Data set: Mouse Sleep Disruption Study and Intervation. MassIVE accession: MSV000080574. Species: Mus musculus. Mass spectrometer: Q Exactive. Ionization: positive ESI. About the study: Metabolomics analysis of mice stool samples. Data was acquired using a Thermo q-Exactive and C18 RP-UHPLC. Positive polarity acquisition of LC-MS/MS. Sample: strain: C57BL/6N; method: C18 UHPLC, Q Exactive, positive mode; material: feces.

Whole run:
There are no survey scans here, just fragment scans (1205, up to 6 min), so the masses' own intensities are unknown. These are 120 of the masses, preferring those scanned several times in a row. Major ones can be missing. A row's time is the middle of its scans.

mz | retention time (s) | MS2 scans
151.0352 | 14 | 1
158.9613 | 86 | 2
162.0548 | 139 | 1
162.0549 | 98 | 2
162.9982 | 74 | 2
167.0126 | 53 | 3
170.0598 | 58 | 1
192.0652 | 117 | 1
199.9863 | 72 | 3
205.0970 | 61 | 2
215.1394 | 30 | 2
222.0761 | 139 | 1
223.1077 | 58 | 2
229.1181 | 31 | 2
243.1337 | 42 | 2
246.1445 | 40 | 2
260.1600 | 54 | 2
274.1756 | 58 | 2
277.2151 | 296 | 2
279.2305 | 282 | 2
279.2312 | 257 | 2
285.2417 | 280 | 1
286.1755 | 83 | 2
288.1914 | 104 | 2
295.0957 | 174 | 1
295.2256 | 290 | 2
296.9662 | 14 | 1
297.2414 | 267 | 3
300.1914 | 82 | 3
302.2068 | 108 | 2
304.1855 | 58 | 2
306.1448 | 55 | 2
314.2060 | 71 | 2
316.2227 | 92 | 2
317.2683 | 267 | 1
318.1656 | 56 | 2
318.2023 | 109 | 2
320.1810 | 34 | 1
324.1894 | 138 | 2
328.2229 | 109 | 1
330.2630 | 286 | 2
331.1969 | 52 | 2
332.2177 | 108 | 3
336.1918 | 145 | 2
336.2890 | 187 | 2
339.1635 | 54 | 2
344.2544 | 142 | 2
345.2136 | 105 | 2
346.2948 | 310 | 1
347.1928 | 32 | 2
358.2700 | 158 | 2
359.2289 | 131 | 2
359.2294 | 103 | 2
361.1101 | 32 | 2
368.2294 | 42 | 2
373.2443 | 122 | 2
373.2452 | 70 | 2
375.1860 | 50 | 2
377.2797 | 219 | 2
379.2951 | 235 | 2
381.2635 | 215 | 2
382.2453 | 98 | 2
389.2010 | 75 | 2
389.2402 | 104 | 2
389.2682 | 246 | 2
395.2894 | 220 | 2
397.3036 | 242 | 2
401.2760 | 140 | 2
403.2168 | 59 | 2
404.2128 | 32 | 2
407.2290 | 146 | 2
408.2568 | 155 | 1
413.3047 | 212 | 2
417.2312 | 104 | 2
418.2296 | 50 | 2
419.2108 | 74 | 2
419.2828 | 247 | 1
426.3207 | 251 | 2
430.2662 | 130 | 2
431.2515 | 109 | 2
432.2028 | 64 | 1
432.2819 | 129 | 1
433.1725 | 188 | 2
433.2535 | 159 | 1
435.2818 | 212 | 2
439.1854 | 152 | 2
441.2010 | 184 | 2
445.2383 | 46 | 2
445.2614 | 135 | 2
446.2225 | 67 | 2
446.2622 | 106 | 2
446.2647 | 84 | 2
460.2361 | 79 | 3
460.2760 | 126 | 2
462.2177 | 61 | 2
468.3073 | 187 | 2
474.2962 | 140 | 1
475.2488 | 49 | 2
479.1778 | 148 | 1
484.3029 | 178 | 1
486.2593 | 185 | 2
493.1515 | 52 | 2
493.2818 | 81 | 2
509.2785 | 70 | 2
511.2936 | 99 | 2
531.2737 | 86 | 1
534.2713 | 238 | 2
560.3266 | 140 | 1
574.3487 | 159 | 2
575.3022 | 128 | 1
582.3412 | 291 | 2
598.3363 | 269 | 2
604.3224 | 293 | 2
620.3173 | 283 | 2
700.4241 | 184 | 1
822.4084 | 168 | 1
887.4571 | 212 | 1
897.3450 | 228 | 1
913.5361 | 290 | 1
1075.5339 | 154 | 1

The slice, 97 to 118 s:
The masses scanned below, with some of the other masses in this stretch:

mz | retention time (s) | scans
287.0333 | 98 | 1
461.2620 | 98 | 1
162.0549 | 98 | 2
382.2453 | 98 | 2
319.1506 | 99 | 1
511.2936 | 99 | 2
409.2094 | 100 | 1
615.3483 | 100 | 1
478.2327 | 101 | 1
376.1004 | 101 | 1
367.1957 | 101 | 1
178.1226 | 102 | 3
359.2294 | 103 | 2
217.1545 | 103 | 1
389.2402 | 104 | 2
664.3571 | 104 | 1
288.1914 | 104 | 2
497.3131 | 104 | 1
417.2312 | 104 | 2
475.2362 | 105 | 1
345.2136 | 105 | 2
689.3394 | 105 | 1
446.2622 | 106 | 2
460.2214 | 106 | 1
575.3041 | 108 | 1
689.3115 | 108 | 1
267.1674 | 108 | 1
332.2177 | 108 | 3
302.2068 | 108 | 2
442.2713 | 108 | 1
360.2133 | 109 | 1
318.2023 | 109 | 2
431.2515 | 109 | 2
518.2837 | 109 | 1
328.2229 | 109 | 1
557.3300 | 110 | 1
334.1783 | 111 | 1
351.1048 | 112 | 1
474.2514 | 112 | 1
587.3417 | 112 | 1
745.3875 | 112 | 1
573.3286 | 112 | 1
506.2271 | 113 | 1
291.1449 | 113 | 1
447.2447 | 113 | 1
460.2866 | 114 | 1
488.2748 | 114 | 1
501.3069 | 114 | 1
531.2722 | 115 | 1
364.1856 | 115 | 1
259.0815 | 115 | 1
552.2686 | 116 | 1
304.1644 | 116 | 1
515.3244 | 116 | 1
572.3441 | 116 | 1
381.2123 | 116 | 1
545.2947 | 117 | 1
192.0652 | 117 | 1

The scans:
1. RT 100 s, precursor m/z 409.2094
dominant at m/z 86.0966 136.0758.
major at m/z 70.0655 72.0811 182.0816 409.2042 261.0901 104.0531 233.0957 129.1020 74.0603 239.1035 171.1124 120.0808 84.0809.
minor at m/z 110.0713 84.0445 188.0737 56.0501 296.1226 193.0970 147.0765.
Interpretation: Ion C19H29N4O6+, likely [M+H]+ of C19H28N4O6; structure open. Estimated probability 0.98. Class: Polypeptides.
Ranked candidates for C19H28N4O6 [M+H]+: CCC(C)C(N)C(=O)NCC(=O)NCC(=O)NC(Cc1ccc(O)cc1)C(=O)O (in silico): 0.12; none of these: 0.88
Peak assignments: m/z 56.0501 C3H6N+; m/z 70.0655 C4H8N+; m/z 72.0811 C4H10N+; m/z 74.0603 C3H8NO+; m/z 84.0445 C4H6NO+; m/z 84.0809 C5H10N+; m/z 86.0966 C5H12N+; m/z 110.0713 C5H8N3+; m/z 120.0808 C8H10N+; m/z 129.1020 C6H13N2O+; m/z 136.0758 C8H10NO+; m/z 147.0765 C5H11N2O3+; m/z 171.1124 C8H15N2O2+; m/z 182.0816 C9H12NO3+; m/z 193.0970 C10H13N2O2+; m/z 233.0957 C17H13O+; m/z 239.1035 C11H15N2O4+; m/z 296.1226 C13H18N3O5+; m/z 409.2042 C19H29N4O6+ (precursor)

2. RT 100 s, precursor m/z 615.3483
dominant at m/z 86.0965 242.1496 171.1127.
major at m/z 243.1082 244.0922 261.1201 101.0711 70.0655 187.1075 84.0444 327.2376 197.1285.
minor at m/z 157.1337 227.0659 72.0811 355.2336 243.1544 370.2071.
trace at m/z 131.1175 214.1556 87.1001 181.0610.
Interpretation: Ion C26H47N8O9+, likely [M+H]+ of C26H46N8O9; structure open. Estimated probability 0.96.
Peak assignments: m/z 70.0655 C4H8N+; m/z 72.0811 C4H10N+; m/z 84.0444 C4H6NO+; m/z 86.0965 C5H12N+; m/z 101.0711 C4H9N2O+; m/z 157.1337 C8H17N2O+; m/z 171.1127 C8H15N2O2+; m/z 187.1075 C8H15N2O3+; m/z 197.1285 C10H17N2O2+; m/z 227.0659 C9H11N2O5+; m/z 242.1496 C11H20N3O3+; m/z 244.0922 C9H14N3O5+

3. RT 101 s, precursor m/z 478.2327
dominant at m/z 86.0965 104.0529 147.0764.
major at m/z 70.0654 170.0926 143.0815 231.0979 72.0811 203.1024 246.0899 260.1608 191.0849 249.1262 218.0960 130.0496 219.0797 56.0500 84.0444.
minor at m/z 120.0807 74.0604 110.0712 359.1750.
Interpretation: Ion C19H36N5O7S+, likely [M+H]+ of C19H35N5O7S; structure open. Estimated probability 0.97.
Peak assignments: m/z 56.0500 C3H6N+; m/z 70.0654 C4H8N+; m/z 72.0811 C4H10N+; m/z 74.0604 C3H8NO+; m/z 84.0444 C4H6NO+; m/z 86.0965 C5H12N+; m/z 104.0529 C4H10NS+; m/z 110.0712 C5H8N3+; m/z 120.0807 C8H10N+; m/z 130.0496 C5H8NO3+; m/z 143.0815 C6H11N2O2+; m/z 147.0764 C5H11N2O3+; m/z 170.0926 C7H12N3O2+; m/z 203.1024 C8H15N2O4+; m/z 231.0979 C9H15N2O5+; m/z 260.1608 C11H22N3O4+; m/z 359.1750 C15H27N4O4S+

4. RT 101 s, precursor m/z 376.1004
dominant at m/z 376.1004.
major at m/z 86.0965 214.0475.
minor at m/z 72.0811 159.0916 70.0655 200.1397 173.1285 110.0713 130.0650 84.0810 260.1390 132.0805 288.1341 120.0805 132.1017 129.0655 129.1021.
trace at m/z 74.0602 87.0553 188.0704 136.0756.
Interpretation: Neutral losses: C6H10O5 to 214.0475. Low-mass fragments fit 159.0916 C10H11N2+, 136.0756 C8H10NO+, 132.0805 C9H10N+, 130.0650 C9H8N+, 129.0655 C5H9N2O2+, 120.0805 C8H10N+, 87.0553 C3H7N2O+, 86.0965 C5H12N+, 84.0810 C5H10N+, 74.0602 C3H8NO+, 72.0811 C4H10N+, 70.0655 C4H8N+. Formula candidates: C12H19N5O7P+, score 0.19.

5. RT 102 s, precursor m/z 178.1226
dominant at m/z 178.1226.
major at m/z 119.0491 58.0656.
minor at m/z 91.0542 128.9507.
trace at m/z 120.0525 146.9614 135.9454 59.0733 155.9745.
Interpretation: Likely trimethyl(phenacyl)azanium, C[N+](C)(C)CC(=O)c1ccccc1 (C11H16NO, [M]+). Estimated probability 0.76.
Ranked candidates for C11H16NO [M]+: trimethyl(phenacyl)azanium, C[N+](C)(C)CC(=O)c1ccccc1: 0.76; none of these: 0.24
Peak assignments: m/z 58.0656 C3H8N+ dimethyliminium; m/z 91.0542 C7H7+ (C4H9NO lost); m/z 119.0491 C8H7O+ (C3H9N lost); m/z 178.1226 C11H16NO+ (precursor)

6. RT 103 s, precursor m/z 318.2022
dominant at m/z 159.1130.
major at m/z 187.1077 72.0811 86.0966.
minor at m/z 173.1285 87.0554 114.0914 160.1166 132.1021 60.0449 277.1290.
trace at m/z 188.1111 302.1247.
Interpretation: Ion C14H28N3O5+, likely [M+H]+ of C14H27N3O5; structure open. Estimated probability 0.98. Class: Carboxylic acids and derivatives.
Ranked candidates for C14H27N3O5 [M+H]+: Ser-Val-Ile, CCC(C)C(NC(=O)C(NC(=O)C(N)CO)C(C)C)C(=O)O: 0.20; Ser-Val-Leu, CC(C)CC(NC(=O)C(NC(=O)C(N)CO)C(C)C)C(=O)O: 0.15; Ser-Leu-Val, CC(C)CC(NC(=O)C(N)CO)C(=O)NC(C(=O)O)C(C)C: 0.07; none of these: 0.58
Peak assignments: m/z 60.0449 C2H6NO+; m/z 72.0811 C4H10N+; m/z 86.0966 C5H12N+; m/z 87.0554 C3H7N2O+; m/z 114.0914 C6H12NO+; m/z 132.1021 C6H14NO2+; m/z 159.1130 C7H15N2O2+; m/z 173.1285 C8H17N2O2+; m/z 187.1077 C8H15N2O3+

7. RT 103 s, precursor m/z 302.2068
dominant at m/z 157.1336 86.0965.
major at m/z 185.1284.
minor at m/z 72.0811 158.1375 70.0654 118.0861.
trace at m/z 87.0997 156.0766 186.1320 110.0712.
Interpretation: Tentatively Ala-Ile-Val, CCC(C)C(NC(=O)C(C)N)C(=O)NC(C(=O)O)C(C)C or a related isomer (C14H27N3O4, [M+H]+). Estimated probability 0.58.
Peak assignments: m/z 70.0654 C4H8N+; m/z 72.0811 C4H10N+; m/z 86.0965 C5H12N+; m/z 118.0861 C5H12NO2+; m/z 157.1336 C8H17N2O+; m/z 185.1284 C9H17N2O2+

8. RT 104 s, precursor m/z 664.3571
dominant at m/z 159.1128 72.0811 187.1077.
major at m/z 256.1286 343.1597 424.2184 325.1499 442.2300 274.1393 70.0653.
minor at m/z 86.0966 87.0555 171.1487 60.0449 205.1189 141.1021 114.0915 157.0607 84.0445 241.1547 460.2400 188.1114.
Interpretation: Low-mass fragments fit 159.1128 C7H15N2O2+, 87.0555 C3H7N2O+, 86.0966 C5H12N+, 72.0811 C4H10N+, 70.0653 C4H8N+, 60.0449 C2H6NO+.

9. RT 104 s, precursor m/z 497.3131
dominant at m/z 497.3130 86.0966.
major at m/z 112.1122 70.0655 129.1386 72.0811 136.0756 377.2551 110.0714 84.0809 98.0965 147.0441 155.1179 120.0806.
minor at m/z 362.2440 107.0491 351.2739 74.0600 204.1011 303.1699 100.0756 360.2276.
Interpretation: Ion C28H41N4O4+, likely [M+H]+ of C28H40N4O4; structure open. A better scan would help confirm this. Estimated probability 0.85.
Ranked candidates for C28H40N4O4 [M+H]+: O=C1CC(c2ccc(O)cc2)NCCCNCCCCN(C(=O)CCc2ccc(O)cc2)CCCN1 (in silico): 0.16; none of these: 0.84
Peak assignments: m/z 70.0655 C4H8N+; m/z 72.0811 C4H10N+; m/z 74.0600 C3H8NO+; m/z 84.0809 C5H10N+; m/z 86.0966 C5H12N+; m/z 98.0965 C6H12N+; m/z 100.0756 C5H10NO+; m/z 107.0491 C7H7O+; m/z 110.0714 C5H8N3+; m/z 112.1122 C7H14N+; m/z 120.0806 C8H10N+; m/z 129.1386 C7H17N2+; m/z 136.0756 C8H10NO+; m/z 147.0441 C9H7O2+; m/z 155.1179 C8H15N2O+; m/z 204.1011 C12H14NO2+; m/z 303.1699 C17H23N2O3+; m/z 351.2739 C19H35N4O2+; m/z 360.2276 C20H30N3O3+; m/z 362.2440 C20H32N3O3+; m/z 377.2551 C20H33N4O3+; m/z 497.3130 C28H41N4O4+ (precursor)

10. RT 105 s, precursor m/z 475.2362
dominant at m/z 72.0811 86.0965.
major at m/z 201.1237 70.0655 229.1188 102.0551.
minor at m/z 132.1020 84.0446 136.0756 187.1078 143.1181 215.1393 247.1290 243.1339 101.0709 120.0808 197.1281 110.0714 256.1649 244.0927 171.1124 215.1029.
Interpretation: Tentative composition C20H35N4O9+. A better scan would help confirm this. Estimated probability 0.88.
Peak assignments: m/z 70.0655 C4H8N+; m/z 72.0811 C4H10N+; m/z 84.0446 C4H6NO+; m/z 86.0965 C5H12N+; m/z 101.0709 C4H9N2O+; m/z 102.0551 C4H8NO2+; m/z 110.0714 C5H8N3+; m/z 120.0808 C8H10N+; m/z 132.1020 C6H14NO2+; m/z 136.0756 C8H10NO+; m/z 143.1181 C7H15N2O+; m/z 171.1124 C8H15N2O2+; m/z 187.1078 C8H15N2O3+; m/z 197.1281 C10H17N2O2+; m/z 201.1237 C9H17N2O3+; m/z 215.1029 C9H15N2O4+; m/z 215.1393 C10H19N2O3+; m/z 229.1188 C10H17N2O4+; m/z 243.1339 C11H19N2O4+; m/z 244.0927 C9H14N3O5+; m/z 247.1290 C10H19N2O5+; m/z 256.1649 C12H22N3O3+

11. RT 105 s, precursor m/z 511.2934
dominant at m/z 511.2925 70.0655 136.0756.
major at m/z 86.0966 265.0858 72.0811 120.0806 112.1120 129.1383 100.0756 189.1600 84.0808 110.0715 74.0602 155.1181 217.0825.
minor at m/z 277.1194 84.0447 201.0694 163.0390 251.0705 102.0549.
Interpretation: Ion C28H39N4O5+, likely [M+H]+ of C28H38N4O5; structure open. A better scan would help confirm this. Estimated probability 0.85.
Ranked candidates for C28H38N4O5 [M+H]+: NCCCNCCCCNCCCN(C(=O)C=Cc1ccc(O)cc1)C(=O)C=Cc1ccc(O)c(O)c1: 0.19; O=C1CC(c2ccc(O)cc2)NCCCNCCCCN(C(=O)C=Cc2ccc(O)c(O)c2)CCCN1 (in silico): 0.05; none of these: 0.76
Peak assignments: m/z 70.0655 C4H8N+; m/z 72.0811 C4H10N+; m/z 74.0602 C3H8NO+; m/z 84.0447 C4H6NO+; m/z 84.0808 C5H10N+; m/z 86.0966 C5H12N+; m/z 100.0756 C5H10NO+; m/z 102.0549 C4H8NO2+; m/z 110.0715 C5H8N3+; m/z 112.1120 C7H14N+; m/z 120.0806 C8H10N+; m/z 129.1383 C7H17N2+; m/z 136.0756 C8H10NO+; m/z 155.1181 C8H15N2O+; m/z 163.0390 C9H7O3+; m/z 189.1600 C9H21N2O2+; m/z 201.0694 C16H9+; m/z 217.0825 C8H13N2O5+; m/z 251.0705 C16H11O3+; m/z 265.0858 C17H13O3+; m/z 277.1194 C14H17N2O4+; m/z 511.2925 C28H39N4O5+ (precursor)

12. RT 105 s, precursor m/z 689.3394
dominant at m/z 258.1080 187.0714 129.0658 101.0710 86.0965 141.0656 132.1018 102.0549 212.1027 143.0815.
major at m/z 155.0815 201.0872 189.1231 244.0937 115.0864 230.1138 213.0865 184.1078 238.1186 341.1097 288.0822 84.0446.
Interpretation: Low-mass fragments fit 155.0815 C7H11N2O2+, 143.0815 C6H11N2O2+, 141.0656 C6H9N2O2+, 129.0658 C5H9N2O2+, 115.0864 C5H11N2O+, 102.0549 C4H8NO2+, 101.0710 C4H9N2O+, 86.0965 C5H12N+, 84.0446 C4H6NO+.

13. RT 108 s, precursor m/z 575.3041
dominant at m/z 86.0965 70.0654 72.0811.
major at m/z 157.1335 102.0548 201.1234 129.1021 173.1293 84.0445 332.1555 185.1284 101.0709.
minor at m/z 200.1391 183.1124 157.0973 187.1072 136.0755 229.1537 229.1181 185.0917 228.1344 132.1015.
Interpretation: Ion C24H43N6O10+, likely [M+H]+ of C24H42N6O10; structure open. A better scan would help confirm this. Estimated probability 0.82.
Peak assignments: m/z 70.0654 C4H8N+; m/z 72.0811 C4H10N+; m/z 84.0445 C4H6NO+; m/z 86.0965 C5H12N+; m/z 101.0709 C4H9N2O+; m/z 102.0548 C4H8NO2+; m/z 129.1021 C6H13N2O+; m/z 132.1015 C6H14NO2+; m/z 136.0755 C8H10NO+; m/z 157.0973 C7H13N2O2+; m/z 157.1335 C8H17N2O+; m/z 173.1293 C8H17N2O2+; m/z 183.1124 C9H15N2O2+; m/z 185.0917 C8H13N2O3+; m/z 185.1284 C9H17N2O2+; m/z 187.1072 C8H15N2O3+; m/z 200.1391 C9H18N3O2+; m/z 201.1234 C9H17N2O3+; m/z 228.1344 C10H18N3O3+; m/z 229.1181 C10H17N2O4+; m/z 229.1537 C11H21N2O3+

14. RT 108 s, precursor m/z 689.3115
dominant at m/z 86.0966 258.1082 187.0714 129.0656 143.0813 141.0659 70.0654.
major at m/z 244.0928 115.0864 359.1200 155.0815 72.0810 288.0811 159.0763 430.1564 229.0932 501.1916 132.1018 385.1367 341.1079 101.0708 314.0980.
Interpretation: Ion C27H45N8O13+, likely [M+H]+ of C27H44N8O13; structure open. Estimated probability 0.87.
Peak assignments: m/z 70.0654 C4H8N+; m/z 72.0810 C4H10N+; m/z 86.0966 C5H12N+; m/z 101.0708 C4H9N2O+; m/z 115.0864 C5H11N2O+; m/z 129.0656 C5H9N2O2+; m/z 132.1018 C6H14NO2+; m/z 141.0659 C6H9N2O2+; m/z 143.0813 C6H11N2O2+; m/z 155.0815 C7H11N2O2+; m/z 159.0763 C6H11N2O3+; m/z 187.0714 C7H11N2O4+

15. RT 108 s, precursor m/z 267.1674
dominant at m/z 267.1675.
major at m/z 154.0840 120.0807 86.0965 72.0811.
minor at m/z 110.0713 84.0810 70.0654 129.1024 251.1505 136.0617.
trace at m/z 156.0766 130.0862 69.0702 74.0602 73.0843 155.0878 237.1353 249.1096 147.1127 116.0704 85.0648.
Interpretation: Ion C12H24N2NaO3+, likely [M+Na]+ of C12H24N2O3; structure open. Estimated probability 0.94. Class: Carboxylic acids and derivatives.
Ranked candidates for C12H24N2O3 [M+Na]+: Isoleucylisoleucine, CCC(C)C(N)C(=O)NC(C(=O)O)C(C)CC: 0.06; H-Ile-Leu-OH, CCC(C)C(N)C(=O)NC(CC(C)C)C(=O)O: 0.04; Leucylleucine, CC(C)CC(N)C(=O)NC(CC(C)C)C(=O)O: 0.04; none of these: 0.86
Peak assignments: m/z 69.0702 C5H9+; m/z 70.0654 C4H8N+; m/z 72.0811 C4H10N+; m/z 74.0602 C3H8NO+; m/z 84.0810 C5H10N+; m/z 85.0648 C5H9O+; m/z 86.0965 C5H12N+; m/z 116.0704 C5H10NO2+; m/z 120.0807 C8H10N+; m/z 129.1024 C6H13N2O+; m/z 130.0862 C6H12NO2+; m/z 147.1127 C6H15N2O2+; m/z 154.0840 C6H13NNaO2+; m/z 267.1675 C12H24N2NaO3+ (precursor)

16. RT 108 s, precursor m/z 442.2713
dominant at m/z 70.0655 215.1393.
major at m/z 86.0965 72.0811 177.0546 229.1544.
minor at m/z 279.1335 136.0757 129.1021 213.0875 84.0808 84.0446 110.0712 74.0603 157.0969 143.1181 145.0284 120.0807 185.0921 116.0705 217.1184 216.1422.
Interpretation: Low-mass fragments fit 143.1181 C7H15N2O+, 136.0757 C8H10NO+, 120.0807 C8H10N+, 116.0705 C5H10NO2+, 86.0965 C5H12N+, 84.0808 C5H10N+, 84.0446 C4H6NO+, 74.0603 C3H8NO+, 72.0811 C4H10N+, 70.0655 C4H8N+.

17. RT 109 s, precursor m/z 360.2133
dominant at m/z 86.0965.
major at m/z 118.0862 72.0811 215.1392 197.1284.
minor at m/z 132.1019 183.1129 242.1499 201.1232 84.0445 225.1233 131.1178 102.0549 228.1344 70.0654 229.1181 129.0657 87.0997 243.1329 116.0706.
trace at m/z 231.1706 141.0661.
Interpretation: Tentatively Glu-Ile-Val, CCC(C)C(NC(=O)C(N)CCC(=O)O)C(=O)NC(C(=O)O)C(C)C or a related isomer (C16H29N3O6, [M+H]+). Estimated probability 0.51. Class: Polypeptides.
Ranked candidates for C16H29N3O6 [M+H]+: Glu-Ile-Val, CCC(C)C(NC(=O)C(N)CCC(=O)O)C(=O)NC(C(=O)O)C(C)C: 0.34; Glu-Leu-Val, CC(C)CC(NC(=O)C(N)CCC(=O)O)C(=O)NC(C(=O)O)C(C)C: 0.09; none of these: 0.57
Peak assignments: m/z 70.0654 C4H8N+; m/z 72.0811 C4H10N+; m/z 84.0445 C4H6NO+; m/z 86.0965 C5H12N+; m/z 102.0549 C4H8NO2+; m/z 116.0706 C5H10NO2+; m/z 118.0862 C5H12NO2+; m/z 129.0657 C5H9N2O2+; m/z 131.1178 C6H15N2O+; m/z 132.1019 C6H14NO2+; m/z 183.1129 C9H15N2O2+; m/z 197.1284 C10H17N2O2+; m/z 201.1232 C9H17N2O3+; m/z 215.1392 C10H19N2O3+; m/z 225.1233 C11H17N2O3+; m/z 228.1344 C10H18N3O3+; m/z 229.1181 C10H17N2O4+; m/z 242.1499 C11H20N3O3+; m/z 243.1329 C11H19N2O4+

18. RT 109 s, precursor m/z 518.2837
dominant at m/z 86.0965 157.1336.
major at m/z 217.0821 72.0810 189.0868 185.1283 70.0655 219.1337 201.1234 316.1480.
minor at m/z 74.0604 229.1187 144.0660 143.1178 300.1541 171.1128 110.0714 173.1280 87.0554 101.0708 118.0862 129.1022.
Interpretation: Ion C22H40N5O9+, likely [M+H]+ of C22H39N5O9; structure open. A better scan would help confirm this. Estimated probability 0.77.
Peak assignments: m/z 70.0655 C4H8N+; m/z 72.0810 C4H10N+; m/z 74.0604 C3H8NO+; m/z 86.0965 C5H12N+; m/z 87.0554 C3H7N2O+; m/z 101.0708 C4H9N2O+; m/z 110.0714 C5H8N3+; m/z 118.0862 C5H12NO2+; m/z 129.1022 C6H13N2O+; m/z 143.1178 C7H15N2O+; m/z 144.0660 C6H10NO3+; m/z 157.1336 C8H17N2O+; m/z 171.1128 C8H15N2O2+; m/z 173.1280 C8H17N2O2+; m/z 185.1283 C9H17N2O2+; m/z 189.0868 C7H13N2O4+; m/z 201.1234 C9H17N2O3+; m/z 217.0821 C8H13N2O5+; m/z 219.1337 C9H19N2O4+; m/z 229.1187 C10H17N2O4+; m/z 300.1541 C13H22N3O5+

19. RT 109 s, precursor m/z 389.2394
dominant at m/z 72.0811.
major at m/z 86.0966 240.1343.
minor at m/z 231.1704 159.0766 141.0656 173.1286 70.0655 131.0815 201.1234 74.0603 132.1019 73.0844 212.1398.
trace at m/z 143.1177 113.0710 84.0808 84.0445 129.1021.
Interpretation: Ion C17H33N4O6+, likely [M+H]+ of C17H32N4O6; structure open. Estimated probability 0.97.
Peak assignments: m/z 70.0655 C4H8N+; m/z 72.0811 C4H10N+; m/z 74.0603 C3H8NO+; m/z 86.0966 C5H12N+; m/z 131.0815 C5H11N2O2+; m/z 132.1019 C6H14NO2+; m/z 141.0656 C6H9N2O2+; m/z 159.0766 C6H11N2O3+; m/z 173.1286 C8H17N2O2+; m/z 201.1234 C9H17N2O3+; m/z 212.1398 C10H18N3O2+; m/z 231.1704 C11H23N2O3+; m/z 240.1343 C11H18N3O3+

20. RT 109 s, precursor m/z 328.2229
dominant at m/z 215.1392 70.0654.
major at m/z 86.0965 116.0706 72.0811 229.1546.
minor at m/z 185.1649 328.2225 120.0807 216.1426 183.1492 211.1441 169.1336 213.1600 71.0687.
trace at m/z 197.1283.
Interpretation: Ion C16H30N3O4+, likely [M+H]+ of C16H29N3O4; structure open. Estimated probability 1.00. Class: Carboxylic acids and derivatives.
Ranked candidates for C16H29N3O4 [M+H]+: Ile-Pro-Val, CCC(C)C(N)C(=O)N1CCCC1C(=O)NC(C(=O)O)C(C)C: 0.28; Leu-Pro-Val, CC(C)CC(N)C(=O)N1CCCC1C(=O)NC(C(=O)O)C(C)C: 0.10; CCC(C)C(NC(=O)C1CCCN1C(=O)C(N)C(C)C)C(=O)O: 0.03; none of these: 0.59
Peak assignments: m/z 70.0654 C4H8N+; m/z 72.0811 C4H10N+; m/z 86.0965 C5H12N+; m/z 116.0706 C5H10NO2+; m/z 120.0807 C8H10N+; m/z 169.1336 C9H17N2O+; m/z 183.1492 C10H19N2O+; m/z 185.1649 C10H21N2O+; m/z 211.1441 C11H19N2O2+; m/z 213.1600 C11H21N2O2+; m/z 215.1392 C10H19N2O3+; m/z 229.1546 C11H21N2O3+ (C5H9NO lost); m/z 328.2225 C16H30N3O4+ (precursor)

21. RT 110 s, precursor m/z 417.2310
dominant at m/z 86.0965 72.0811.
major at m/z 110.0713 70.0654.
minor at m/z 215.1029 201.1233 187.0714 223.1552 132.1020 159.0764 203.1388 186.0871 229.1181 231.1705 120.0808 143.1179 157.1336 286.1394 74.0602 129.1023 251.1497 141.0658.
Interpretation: Ion C18H33N4O7+, likely [M+H]+ of C18H32N4O7; structure open. Estimated probability 0.98.
Peak assignments: m/z 70.0654 C4H8N+; m/z 72.0811 C4H10N+; m/z 74.0602 C3H8NO+; m/z 86.0965 C5H12N+; m/z 110.0713 C5H8N3+; m/z 120.0808 C8H10N+; m/z 129.1023 C6H13N2O+; m/z 132.1020 C6H14NO2+; m/z 141.0658 C6H9N2O2+; m/z 143.1179 C7H15N2O+; m/z 157.1336 C8H17N2O+; m/z 159.0764 C6H11N2O3+; m/z 186.0871 C7H12N3O3+; m/z 187.0714 C7H11N2O4+; m/z 201.1233 C9H17N2O3+; m/z 203.1388 C9H19N2O3+; m/z 215.1029 C9H15N2O4+; m/z 223.1552 C11H19N4O+; m/z 229.1181 C10H17N2O4+; m/z 231.1705 C11H23N2O3+; m/z 286.1394 C12H20N3O5+

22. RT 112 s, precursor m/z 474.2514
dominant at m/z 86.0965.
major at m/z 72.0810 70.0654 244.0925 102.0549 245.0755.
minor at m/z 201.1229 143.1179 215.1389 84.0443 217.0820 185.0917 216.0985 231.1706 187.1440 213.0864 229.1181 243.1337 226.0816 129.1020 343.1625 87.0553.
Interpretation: Ion C20H36N5O8+, likely [M+H]+ of C20H35N5O8; structure open. Estimated probability 0.96.
Peak assignments: m/z 70.0654 C4H8N+; m/z 72.0810 C4H10N+; m/z 84.0443 C4H6NO+; m/z 86.0965 C5H12N+; m/z 87.0553 C3H7N2O+; m/z 102.0549 C4H8NO2+; m/z 129.1020 C6H13N2O+; m/z 143.1179 C7H15N2O+; m/z 185.0917 C8H13N2O3+; m/z 187.1440 C9H19N2O2+; m/z 201.1229 C9H17N2O3+; m/z 213.0864 C9H13N2O4+; m/z 215.1389 C10H19N2O3+; m/z 216.0985 C8H14N3O4+; m/z 217.0820 C8H13N2O5+; m/z 226.0816 C9H12N3O4+; m/z 229.1181 C10H17N2O4+; m/z 231.1706 C11H23N2O3+; m/z 243.1337 C11H19N2O4+; m/z 244.0925 C9H14N3O5+

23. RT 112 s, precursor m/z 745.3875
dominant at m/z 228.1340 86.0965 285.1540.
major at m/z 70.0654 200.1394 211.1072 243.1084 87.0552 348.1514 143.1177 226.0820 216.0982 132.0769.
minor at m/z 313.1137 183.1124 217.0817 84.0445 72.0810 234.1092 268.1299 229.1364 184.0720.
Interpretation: Low-mass fragments fit 87.0552 C3H7N2O+, 86.0965 C5H12N+, 84.0445 C4H6NO+, 72.0810 C4H10N+, 70.0654 C4H8N+.

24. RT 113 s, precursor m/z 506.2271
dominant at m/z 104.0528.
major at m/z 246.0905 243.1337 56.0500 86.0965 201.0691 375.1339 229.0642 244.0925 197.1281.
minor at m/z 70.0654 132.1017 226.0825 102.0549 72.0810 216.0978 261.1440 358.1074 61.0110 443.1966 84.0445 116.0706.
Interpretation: Ion C20H36N5O8S+, likely [M+H]+ of C20H35N5O8S; structure open. Estimated probability 0.95.
Ranked candidates for C20H35N5O8S [M+H]+: CCC(C)C(NC(=O)C(CCC(=O)O)NC(=O)C(CC(N)=O)NC(=O)C(N)CCSC)C(=O)O (in silico): 0.09; CSCCC(N)C(=O)NC(CC(N)=O)C(=O)NC(CCC(=O)O)C(=O)NC(CC(C)C)C(=O)O (in silico): 0.06; none of these: 0.85
Peak assignments: m/z 56.0500 C3H6N+; m/z 61.0110 C2H5S+; m/z 70.0654 C4H8N+; m/z 72.0810 C4H10N+; m/z 84.0445 C4H6NO+; m/z 86.0965 C5H12N+; m/z 102.0549 C4H8NO2+; m/z 104.0528 C4H10NS+; m/z 116.0706 C5H10NO2+; m/z 132.1017 C6H14NO2+; m/z 197.1281 C10H17N2O2+; m/z 216.0978 C8H14N3O4+; m/z 226.0825 C9H12N3O4+; m/z 243.1337 C11H19N2O4+; m/z 244.0925 C9H14N3O5+; m/z 261.1440 C11H21N2O5+; m/z 358.1074 C14H20N3O6S+; m/z 375.1339 C14H23N4O6S+; m/z 443.1966 C19H31N4O6S+ (CH5NO2 lost)

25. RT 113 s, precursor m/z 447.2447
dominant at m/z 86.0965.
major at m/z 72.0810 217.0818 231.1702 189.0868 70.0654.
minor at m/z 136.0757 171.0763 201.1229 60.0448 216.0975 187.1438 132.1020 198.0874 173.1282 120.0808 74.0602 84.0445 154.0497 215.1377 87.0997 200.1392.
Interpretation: Ion C19H35N4O8+, likely [M+H]+ of C19H34N4O8; structure open. Estimated probability 0.91.
Peak assignments: m/z 60.0448 C2H6NO+; m/z 70.0654 C4H8N+; m/z 72.0810 C4H10N+; m/z 74.0602 C3H8NO+; m/z 84.0445 C4H6NO+; m/z 86.0965 C5H12N+; m/z 120.0808 C8H10N+; m/z 132.1020 C6H14NO2+; m/z 136.0757 C8H10NO+; m/z 154.0497 C7H8NO3+; m/z 171.0763 C7H11N2O3+; m/z 173.1282 C8H17N2O2+; m/z 187.1438 C9H19N2O2+; m/z 189.0868 C7H13N2O4+; m/z 198.0874 C8H12N3O3+; m/z 200.1392 C9H18N3O2+; m/z 201.1229 C9H17N2O3+; m/z 215.1377 C10H19N2O3+; m/z 216.0975 C8H14N3O4+; m/z 217.0818 C8H13N2O5+; m/z 231.1702 C11H23N2O3+

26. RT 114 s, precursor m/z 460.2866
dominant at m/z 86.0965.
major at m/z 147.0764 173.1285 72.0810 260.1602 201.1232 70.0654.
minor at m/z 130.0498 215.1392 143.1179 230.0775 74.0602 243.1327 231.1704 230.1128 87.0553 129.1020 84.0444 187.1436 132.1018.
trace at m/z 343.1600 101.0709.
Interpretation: Low-mass fragments fit 147.0764 C5H11N2O3+, 143.1179 C7H15N2O+, 130.0498 C5H8NO3+, 86.0965 C5H12N+, 74.0602 C3H8NO+, 72.0810 C4H10N+, 70.0654 C4H8N+.

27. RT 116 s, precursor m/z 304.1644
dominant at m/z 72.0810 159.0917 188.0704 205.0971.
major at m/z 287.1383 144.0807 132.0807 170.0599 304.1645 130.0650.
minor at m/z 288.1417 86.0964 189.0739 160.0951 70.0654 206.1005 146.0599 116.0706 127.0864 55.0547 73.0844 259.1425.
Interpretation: C16H21N3O3, [M+H]+: Val-trp or an isomer (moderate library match). CC(C)C(N)C(=O)NC(Cc1c[nH]c2ccccc12)C(=O)O.
Peak assignments: m/z 55.0547 C4H7+; m/z 70.0654 C4H8N+; m/z 72.0810 C4H10N+; m/z 86.0964 C5H12N+; m/z 116.0706 C5H10NO2+; m/z 127.0864 C6H11N2O+; m/z 130.0650 C9H8N+; m/z 132.0807 C9H10N+; m/z 144.0807 C10H10N+; m/z 146.0599 C9H8NO+; m/z 159.0917 C10H11N2+; m/z 170.0599 C11H8NO+; m/z 188.0704 C11H10NO2+; m/z 205.0971 C11H13N2O2+ (C5H9NO lost); m/z 287.1383 C16H19N2O3+ (NH3 lost); m/z 304.1645 C16H22N3O3+ (precursor)

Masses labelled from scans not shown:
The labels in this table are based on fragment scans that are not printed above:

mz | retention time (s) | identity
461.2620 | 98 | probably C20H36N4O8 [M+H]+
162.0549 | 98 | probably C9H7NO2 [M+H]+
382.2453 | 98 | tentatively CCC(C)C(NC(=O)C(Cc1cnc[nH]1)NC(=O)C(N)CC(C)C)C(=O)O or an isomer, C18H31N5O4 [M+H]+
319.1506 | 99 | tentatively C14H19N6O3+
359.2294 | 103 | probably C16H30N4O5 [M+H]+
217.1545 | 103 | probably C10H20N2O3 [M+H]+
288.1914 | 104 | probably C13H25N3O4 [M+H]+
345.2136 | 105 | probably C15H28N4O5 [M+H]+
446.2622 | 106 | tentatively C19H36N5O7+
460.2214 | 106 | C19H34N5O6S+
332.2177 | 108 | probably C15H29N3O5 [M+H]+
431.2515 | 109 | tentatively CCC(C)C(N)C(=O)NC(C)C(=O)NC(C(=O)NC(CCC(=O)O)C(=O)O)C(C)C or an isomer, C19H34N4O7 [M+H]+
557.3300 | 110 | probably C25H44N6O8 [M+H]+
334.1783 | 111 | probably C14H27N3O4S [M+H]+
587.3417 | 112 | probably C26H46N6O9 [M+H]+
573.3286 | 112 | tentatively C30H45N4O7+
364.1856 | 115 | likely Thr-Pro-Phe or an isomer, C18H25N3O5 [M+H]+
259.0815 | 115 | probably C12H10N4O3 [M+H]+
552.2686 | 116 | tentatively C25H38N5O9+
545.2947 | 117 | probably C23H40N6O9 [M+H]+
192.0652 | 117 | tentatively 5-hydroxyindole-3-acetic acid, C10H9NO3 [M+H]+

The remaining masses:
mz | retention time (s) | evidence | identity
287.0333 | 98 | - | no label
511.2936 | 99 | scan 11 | probably C28H38N4O5 [M+H]+
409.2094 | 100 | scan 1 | probably C19H28N4O6 [M+H]+
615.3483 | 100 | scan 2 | probably C26H46N8O9 [M+H]+
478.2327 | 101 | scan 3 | probably C19H35N5O7S [M+H]+
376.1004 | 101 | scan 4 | no label
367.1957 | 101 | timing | probably [M+Na]+ of the molecule that gives 345.2136 (C15H28N4O5)
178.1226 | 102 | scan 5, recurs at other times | likely trimethyl(phenacyl)azanium, C11H16NO [M]+ (perhaps background, or a peak's tail)
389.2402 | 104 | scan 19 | probably C17H32N4O6 [M+H]+
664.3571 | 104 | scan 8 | no label
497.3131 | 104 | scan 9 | probably C28H40N4O4 [M+H]+
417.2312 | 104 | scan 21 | probably C18H32N4O7 [M+H]+
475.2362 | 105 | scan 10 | tentatively C20H35N4O9+
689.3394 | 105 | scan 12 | no label
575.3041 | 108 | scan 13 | probably C24H42N6O10 [M+H]+
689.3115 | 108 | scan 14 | probably C27H44N8O13 [M+H]+
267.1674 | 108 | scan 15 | probably C12H24N2O3 [M+Na]+
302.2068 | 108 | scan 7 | tentatively Ala-Ile-Val or an isomer, C14H27N3O4 [M+H]+
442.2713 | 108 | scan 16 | no label
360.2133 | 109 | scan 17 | tentatively Glu-Ile-Val or an isomer, C16H29N3O6 [M+H]+
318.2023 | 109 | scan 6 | probably C14H27N3O5 [M+H]+
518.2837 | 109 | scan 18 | probably C22H39N5O9 [M+H]+
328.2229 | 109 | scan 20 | probably C16H29N3O4 [M+H]+
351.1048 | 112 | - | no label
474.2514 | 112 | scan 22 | probably C20H35N5O8 [M+H]+
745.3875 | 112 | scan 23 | no label
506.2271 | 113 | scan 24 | probably C20H35N5O8S [M+H]+
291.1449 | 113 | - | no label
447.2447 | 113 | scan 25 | probably C19H34N4O8 [M+H]+
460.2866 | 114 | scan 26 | no label
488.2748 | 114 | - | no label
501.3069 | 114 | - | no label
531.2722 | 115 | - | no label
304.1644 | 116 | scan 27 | tentatively Val-trp or an isomer, C16H21N3O3 [M+H]+
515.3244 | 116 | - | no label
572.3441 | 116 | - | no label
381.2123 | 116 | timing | probably [M+NH4]+ of the molecule that gives 364.1856 (likely Thr-Pro-Phe or an isomer)

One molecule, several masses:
- At 105 s, 2 masses probably come from one molecule, C15H28N4O5: 345.2136 [M+H]+ and 367.1957 [M+Na]+.
- At 115 s, 2 masses probably come from one molecule, likely Thr-Pro-Phe or an isomer (C18H25N3O5): 364.1856 [M+H]+ and 381.2123 [M+NH4]+.